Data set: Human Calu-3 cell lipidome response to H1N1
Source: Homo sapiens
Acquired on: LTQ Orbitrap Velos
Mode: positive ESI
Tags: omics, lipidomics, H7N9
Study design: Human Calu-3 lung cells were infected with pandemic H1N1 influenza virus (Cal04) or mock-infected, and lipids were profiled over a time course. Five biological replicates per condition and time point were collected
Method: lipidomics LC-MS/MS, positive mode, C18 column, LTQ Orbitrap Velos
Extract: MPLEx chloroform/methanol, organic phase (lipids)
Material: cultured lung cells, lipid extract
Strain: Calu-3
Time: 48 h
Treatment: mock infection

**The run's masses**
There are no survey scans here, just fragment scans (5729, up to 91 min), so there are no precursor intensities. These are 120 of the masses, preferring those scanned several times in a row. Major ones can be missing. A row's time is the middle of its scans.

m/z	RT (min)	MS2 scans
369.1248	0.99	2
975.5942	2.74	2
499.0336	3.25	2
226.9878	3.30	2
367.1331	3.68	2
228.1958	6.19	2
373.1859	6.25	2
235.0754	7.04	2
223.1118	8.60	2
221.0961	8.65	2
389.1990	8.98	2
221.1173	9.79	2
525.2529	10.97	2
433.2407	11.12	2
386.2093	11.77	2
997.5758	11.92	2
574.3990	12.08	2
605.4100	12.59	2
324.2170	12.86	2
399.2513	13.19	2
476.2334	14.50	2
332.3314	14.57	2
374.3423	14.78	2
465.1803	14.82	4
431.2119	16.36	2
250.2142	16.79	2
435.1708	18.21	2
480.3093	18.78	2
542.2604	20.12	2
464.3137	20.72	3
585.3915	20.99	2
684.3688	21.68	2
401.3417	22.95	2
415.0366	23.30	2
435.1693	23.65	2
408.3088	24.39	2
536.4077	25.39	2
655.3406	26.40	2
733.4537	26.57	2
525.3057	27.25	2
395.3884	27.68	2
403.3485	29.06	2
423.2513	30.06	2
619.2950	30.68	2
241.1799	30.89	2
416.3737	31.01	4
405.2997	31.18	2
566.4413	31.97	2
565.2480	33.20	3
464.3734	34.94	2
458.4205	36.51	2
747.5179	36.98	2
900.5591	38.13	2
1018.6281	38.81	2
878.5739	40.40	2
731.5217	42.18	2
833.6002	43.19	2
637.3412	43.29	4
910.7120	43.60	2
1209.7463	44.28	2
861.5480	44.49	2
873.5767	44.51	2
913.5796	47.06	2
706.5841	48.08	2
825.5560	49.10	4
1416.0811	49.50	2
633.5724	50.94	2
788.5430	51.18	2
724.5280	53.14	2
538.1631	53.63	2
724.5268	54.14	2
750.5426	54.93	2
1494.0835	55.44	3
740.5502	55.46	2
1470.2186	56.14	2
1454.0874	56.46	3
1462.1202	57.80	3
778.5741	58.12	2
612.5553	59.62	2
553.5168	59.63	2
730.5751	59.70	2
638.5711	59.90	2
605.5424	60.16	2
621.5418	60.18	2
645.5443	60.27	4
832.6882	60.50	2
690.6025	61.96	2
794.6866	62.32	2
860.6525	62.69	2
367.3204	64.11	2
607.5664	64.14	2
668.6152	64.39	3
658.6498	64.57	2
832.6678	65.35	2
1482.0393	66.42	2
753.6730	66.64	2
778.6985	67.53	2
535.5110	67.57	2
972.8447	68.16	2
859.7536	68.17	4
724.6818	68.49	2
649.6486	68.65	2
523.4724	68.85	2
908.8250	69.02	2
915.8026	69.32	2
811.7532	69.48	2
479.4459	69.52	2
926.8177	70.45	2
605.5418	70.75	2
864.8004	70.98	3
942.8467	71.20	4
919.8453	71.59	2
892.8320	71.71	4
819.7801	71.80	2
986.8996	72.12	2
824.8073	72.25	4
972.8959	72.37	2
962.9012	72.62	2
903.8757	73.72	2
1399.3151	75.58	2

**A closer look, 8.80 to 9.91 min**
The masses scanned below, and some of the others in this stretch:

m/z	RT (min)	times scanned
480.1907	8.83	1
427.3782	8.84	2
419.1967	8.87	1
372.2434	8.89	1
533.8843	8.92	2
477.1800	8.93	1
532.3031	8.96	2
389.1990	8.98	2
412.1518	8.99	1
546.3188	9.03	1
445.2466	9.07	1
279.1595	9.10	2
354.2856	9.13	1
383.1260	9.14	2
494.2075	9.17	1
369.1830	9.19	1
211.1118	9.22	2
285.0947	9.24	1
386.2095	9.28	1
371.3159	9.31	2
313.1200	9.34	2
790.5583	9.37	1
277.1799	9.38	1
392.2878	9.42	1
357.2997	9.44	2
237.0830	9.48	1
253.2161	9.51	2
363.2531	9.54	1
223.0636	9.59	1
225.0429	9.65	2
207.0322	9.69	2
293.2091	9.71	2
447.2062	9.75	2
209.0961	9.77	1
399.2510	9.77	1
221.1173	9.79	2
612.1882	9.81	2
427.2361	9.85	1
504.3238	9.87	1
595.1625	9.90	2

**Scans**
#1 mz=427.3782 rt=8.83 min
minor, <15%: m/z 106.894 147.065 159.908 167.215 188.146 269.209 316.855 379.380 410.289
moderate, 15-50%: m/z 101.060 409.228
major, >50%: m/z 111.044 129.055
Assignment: C26H51O4+; most likely C26H50O4 as [M+H]+. No structure assigned. Estimated probability 0.98. Class: Fatty Acyls.
Peak formulas, by exact mass: 147.065 C6H11O4+ | 129.055 C6H9O3+ | 111.044 C6H7O2+ | 101.060 C5H9O2+
Possible structures for C26H50O4 [M+H]+ (probability): bis(8-methylnonyl) hexanedioate, CC(C)CCCCCCCOC(=O)CCCCC(=O)OCCCCCCCC(C)C: 0.21 | didecyl hexanedioate, CCCCCCCCCCOC(=O)CCCCC(=O)OCCCCCCCCCC: 0.08 | bis(5-methyl-2-propan-2-ylhexyl) hexanedioate, CC(C)CCC(COC(=O)CCCCC(=O)OCC(CCC(C)C)C(C)C)C(C)C: 0.03 | not listed: 0.68

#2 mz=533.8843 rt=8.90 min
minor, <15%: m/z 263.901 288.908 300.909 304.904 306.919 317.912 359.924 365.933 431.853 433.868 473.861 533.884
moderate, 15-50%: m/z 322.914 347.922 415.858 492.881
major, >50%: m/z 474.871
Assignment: Reads as inorganic or metal-containing ion. Estimated probability 0.80.

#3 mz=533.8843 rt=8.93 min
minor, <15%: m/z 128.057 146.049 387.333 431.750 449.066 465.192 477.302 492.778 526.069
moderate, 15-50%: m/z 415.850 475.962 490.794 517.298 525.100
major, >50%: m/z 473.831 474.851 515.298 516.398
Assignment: Reads as inorganic or metal-containing ion. A better scan would help confirm this. Estimated probability 0.78.

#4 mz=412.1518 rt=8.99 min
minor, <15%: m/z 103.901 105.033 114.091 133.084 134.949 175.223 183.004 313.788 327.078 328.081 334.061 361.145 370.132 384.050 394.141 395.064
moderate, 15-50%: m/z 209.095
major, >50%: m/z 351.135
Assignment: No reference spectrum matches. Ranked ion formulas (unconfirmed): C21H22N3O6+ 0.08.

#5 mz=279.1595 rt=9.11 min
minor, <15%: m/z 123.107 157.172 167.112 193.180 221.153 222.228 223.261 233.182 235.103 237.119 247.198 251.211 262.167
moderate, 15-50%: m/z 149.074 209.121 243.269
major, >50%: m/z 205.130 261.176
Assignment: Composition C16H23O4+; not identified further. A better scan would help confirm this. Some main peaks are unassigned, so the spectrum may be mixed.

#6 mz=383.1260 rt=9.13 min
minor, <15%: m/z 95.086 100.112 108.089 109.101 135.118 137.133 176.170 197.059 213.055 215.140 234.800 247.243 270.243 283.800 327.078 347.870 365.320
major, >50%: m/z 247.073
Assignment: Ion formula probably C23H20NaO4+. A better scan would help confirm this. Estimated probability 0.73.
Peak formulas, by exact mass: 247.073 C15H12NaO2+ | 213.055 C13H9O3+ | 197.059 C13H9O2+ | 109.101 C8H13+

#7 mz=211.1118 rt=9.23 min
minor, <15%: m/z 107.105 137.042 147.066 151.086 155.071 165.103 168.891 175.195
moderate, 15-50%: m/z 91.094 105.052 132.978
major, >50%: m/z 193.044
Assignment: Composition C15H15O+; not identified further. A better scan would help confirm this. Some main peaks are unassigned, so the spectrum may be mixed.

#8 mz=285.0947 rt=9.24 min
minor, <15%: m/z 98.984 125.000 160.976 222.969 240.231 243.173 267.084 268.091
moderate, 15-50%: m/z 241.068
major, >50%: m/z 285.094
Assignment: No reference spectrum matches. Ranked ion formulas (unconfirmed): C11H18NaO7+ 0.55; C17H17O2S+ 0.40. Top candidate: [M+Na]+ of C11H18O7.

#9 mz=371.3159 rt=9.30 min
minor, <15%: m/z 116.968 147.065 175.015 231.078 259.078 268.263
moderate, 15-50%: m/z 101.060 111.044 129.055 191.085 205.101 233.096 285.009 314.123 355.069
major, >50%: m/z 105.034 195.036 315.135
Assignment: C22H43O4+; most likely C22H42O4 as [M+H]+. No structure assigned. Some main peaks are unassigned, so the spectrum may be mixed.

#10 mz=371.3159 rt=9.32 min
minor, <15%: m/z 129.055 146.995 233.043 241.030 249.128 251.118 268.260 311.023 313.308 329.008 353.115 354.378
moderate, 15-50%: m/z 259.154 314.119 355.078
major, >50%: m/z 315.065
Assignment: Ion formula probably C22H43O4+. A better scan would help confirm this. Some main peaks are unassigned, so the spectrum may be mixed.

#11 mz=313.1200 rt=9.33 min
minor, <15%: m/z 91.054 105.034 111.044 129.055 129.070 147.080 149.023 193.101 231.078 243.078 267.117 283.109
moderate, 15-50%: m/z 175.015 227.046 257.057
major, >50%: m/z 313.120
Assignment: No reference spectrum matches. Ranked ion formulas (unconfirmed): C15H22O5P+ 0.51; C16H22ClO4+ 0.27. Top candidate: [M+H]+ of C15H21O5P. If C15H22O5P+: fragments: 283.109 C14H20O4P+, 257.057 C11H14O5P+, 231.078 C10H16O4P+, 227.046 C10H12O4P+, 175.015 C6H8O4P+, 129.070 C10H9+, 105.034 C7H5O+, 91.054 C7H7+. Losses from the precursor: C4H8 to 257.057.

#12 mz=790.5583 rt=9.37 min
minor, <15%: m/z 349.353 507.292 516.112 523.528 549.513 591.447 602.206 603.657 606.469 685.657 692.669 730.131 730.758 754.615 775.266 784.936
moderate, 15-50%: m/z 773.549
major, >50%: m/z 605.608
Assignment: Ion formula probably C42H81NO10P+. Estimated probability 0.53.

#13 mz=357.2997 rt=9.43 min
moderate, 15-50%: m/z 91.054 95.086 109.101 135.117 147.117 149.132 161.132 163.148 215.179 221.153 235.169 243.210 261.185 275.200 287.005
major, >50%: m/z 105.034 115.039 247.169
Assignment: Ion formula probably C21H41O4+. Estimated probability 0.70.
Peak formulas, by exact mass: 243.210 C18H27+ | 163.148 C12H19+ | 161.132 C12H17+ | 149.132 C11H17+ | 147.117 C11H15+ | 135.117 C10H15+ | 115.039 C5H7O3+ | 109.101 C8H13+ | 105.034 C7H5O+ | 95.086 C7H11+ | 91.054 C7H7+

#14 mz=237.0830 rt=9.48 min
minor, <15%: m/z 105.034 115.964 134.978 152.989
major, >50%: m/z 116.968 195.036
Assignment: Reads as inorganic or metal-containing ion. Estimated probability 0.93.

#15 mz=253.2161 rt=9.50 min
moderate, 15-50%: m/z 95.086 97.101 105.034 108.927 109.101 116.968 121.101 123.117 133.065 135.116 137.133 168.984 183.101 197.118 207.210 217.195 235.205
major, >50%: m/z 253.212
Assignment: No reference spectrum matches. No confident formula. Losses from the precursor: H2O to 235.205, 2 H2O to 217.195, CH2O2 to 207.210. Small ions: 137.133 C10H17+, 135.116 C10H15+, 123.117 C9H15+, 121.101 C9H13+, 109.101 C8H13+, 97.101 C7H13+, 95.086 C7H11+.

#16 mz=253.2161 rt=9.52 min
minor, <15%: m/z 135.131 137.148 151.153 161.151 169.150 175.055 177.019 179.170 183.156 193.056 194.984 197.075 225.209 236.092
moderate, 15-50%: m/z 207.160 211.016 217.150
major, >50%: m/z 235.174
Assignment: Composition C16H29O2+; not identified further. A better scan would help confirm this. Some main peaks are unassigned, so the spectrum may be mixed.

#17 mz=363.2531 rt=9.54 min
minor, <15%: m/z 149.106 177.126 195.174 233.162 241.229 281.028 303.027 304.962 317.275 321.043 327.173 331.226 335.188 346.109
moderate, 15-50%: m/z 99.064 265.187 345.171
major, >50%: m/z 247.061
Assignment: Ion formula probably C22H35O4+. Some main peaks are unassigned, so the spectrum may be mixed.

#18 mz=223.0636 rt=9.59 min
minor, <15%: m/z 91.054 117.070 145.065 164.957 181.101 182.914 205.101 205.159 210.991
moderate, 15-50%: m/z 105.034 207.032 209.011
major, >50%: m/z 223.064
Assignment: Reads as siloxane background ion. Estimated probability 0.95.

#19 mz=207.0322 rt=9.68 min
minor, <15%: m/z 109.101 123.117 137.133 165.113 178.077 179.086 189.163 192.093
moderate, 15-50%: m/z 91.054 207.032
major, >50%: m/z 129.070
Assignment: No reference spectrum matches. No confident formula. Small ions: 91.054 C7H7+. Possible markers: 91.054 (benzyl or tropylium).

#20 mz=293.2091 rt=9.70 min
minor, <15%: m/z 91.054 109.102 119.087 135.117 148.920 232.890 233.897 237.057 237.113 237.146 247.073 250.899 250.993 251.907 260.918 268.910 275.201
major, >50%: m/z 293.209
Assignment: Ion formula probably C16H30NaO3+. Another ion of the same compound would help confirm this.

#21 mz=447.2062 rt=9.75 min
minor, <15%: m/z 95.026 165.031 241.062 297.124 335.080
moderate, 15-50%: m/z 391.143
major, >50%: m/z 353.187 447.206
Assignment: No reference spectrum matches. Ranked ion formulas (unconfirmed): C21H37O6P2+ 0.38. Losses from the precursor: C4H8 to 391.143.

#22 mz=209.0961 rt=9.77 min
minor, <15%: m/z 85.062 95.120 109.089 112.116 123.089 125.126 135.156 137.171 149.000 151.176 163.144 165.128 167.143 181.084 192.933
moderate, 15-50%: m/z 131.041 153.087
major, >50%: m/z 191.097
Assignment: Composition C15H13O+; not identified further. A better scan would help confirm this. Some main peaks are unassigned, so the spectrum may be mixed.

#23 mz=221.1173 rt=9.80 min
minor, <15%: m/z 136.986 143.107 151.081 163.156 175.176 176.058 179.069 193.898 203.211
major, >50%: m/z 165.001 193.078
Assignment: Composition C13H17O3+; not identified further. A better scan would help confirm this. Some main peaks are unassigned, so the spectrum may be mixed.

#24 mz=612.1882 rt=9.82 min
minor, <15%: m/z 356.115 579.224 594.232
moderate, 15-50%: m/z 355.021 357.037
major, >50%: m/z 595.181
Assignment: Reads as siloxane background ion. A better scan would help confirm this. Estimated probability 0.93.

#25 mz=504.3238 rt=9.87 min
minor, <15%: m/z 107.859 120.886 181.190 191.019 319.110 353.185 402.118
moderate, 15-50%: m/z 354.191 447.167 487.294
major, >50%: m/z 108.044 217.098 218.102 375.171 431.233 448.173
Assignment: Ion formula probably C29H47NO4P+. Estimated probability 0.65.
Peak formulas, by exact mass: 431.233 C25H36O4P+ | 375.171 C21H28O4P+ | 319.110 C17H20O4P+ | 217.098 C10H18O3P+

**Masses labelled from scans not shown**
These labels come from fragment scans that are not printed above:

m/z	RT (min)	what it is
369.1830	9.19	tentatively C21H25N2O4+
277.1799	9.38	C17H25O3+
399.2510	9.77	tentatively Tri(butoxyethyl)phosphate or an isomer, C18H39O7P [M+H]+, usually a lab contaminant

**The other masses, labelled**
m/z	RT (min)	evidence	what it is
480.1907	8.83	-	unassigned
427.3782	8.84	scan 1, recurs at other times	probably C26H50O4 [M+H]+ (perhaps background, or a peak's tail)
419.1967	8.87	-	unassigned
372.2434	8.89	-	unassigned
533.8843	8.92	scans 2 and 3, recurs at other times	probably an inorganic or metal-containing ion (perhaps background, or a peak's tail)
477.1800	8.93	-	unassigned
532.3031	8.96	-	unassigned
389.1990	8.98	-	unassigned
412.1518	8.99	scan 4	unassigned
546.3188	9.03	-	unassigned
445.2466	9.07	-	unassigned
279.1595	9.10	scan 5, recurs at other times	probably C16H23O4+ (the spectrum may be mixed) (perhaps background, or a peak's tail)
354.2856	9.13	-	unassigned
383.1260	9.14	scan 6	tentatively C23H20NaO4+
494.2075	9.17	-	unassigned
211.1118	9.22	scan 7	probably C15H15O+ (the spectrum may be mixed)
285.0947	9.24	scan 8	unassigned
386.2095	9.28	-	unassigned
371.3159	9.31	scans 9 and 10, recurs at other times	probably C22H42O4 [M+H]+ (the spectrum may be mixed) (perhaps background, or a peak's tail)
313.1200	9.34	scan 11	unassigned
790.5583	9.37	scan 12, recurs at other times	tentatively C42H81NO10P+ (perhaps background, or a peak's tail)
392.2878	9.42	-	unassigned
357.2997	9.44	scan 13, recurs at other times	tentatively C21H41O4+ (perhaps background, or a peak's tail)
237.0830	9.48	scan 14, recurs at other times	probably an inorganic or metal-containing ion (perhaps background, or a peak's tail)
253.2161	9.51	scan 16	probably C16H29O2+ (the spectrum may be mixed)
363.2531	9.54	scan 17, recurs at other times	tentatively C22H35O4+ (the spectrum may be mixed) (perhaps background, or a peak's tail)
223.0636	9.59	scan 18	probably a siloxane background ion
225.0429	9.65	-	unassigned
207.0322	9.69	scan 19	unassigned
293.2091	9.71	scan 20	tentatively C16H30NaO3+
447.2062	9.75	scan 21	unassigned
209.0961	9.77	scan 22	probably C15H13O+ (the spectrum may be mixed)
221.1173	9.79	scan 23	probably C13H17O3+ (the spectrum may be mixed)
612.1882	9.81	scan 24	probably a siloxane background ion
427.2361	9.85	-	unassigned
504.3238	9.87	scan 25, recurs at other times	tentatively C29H47NO4P+ (perhaps background, or a peak's tail)
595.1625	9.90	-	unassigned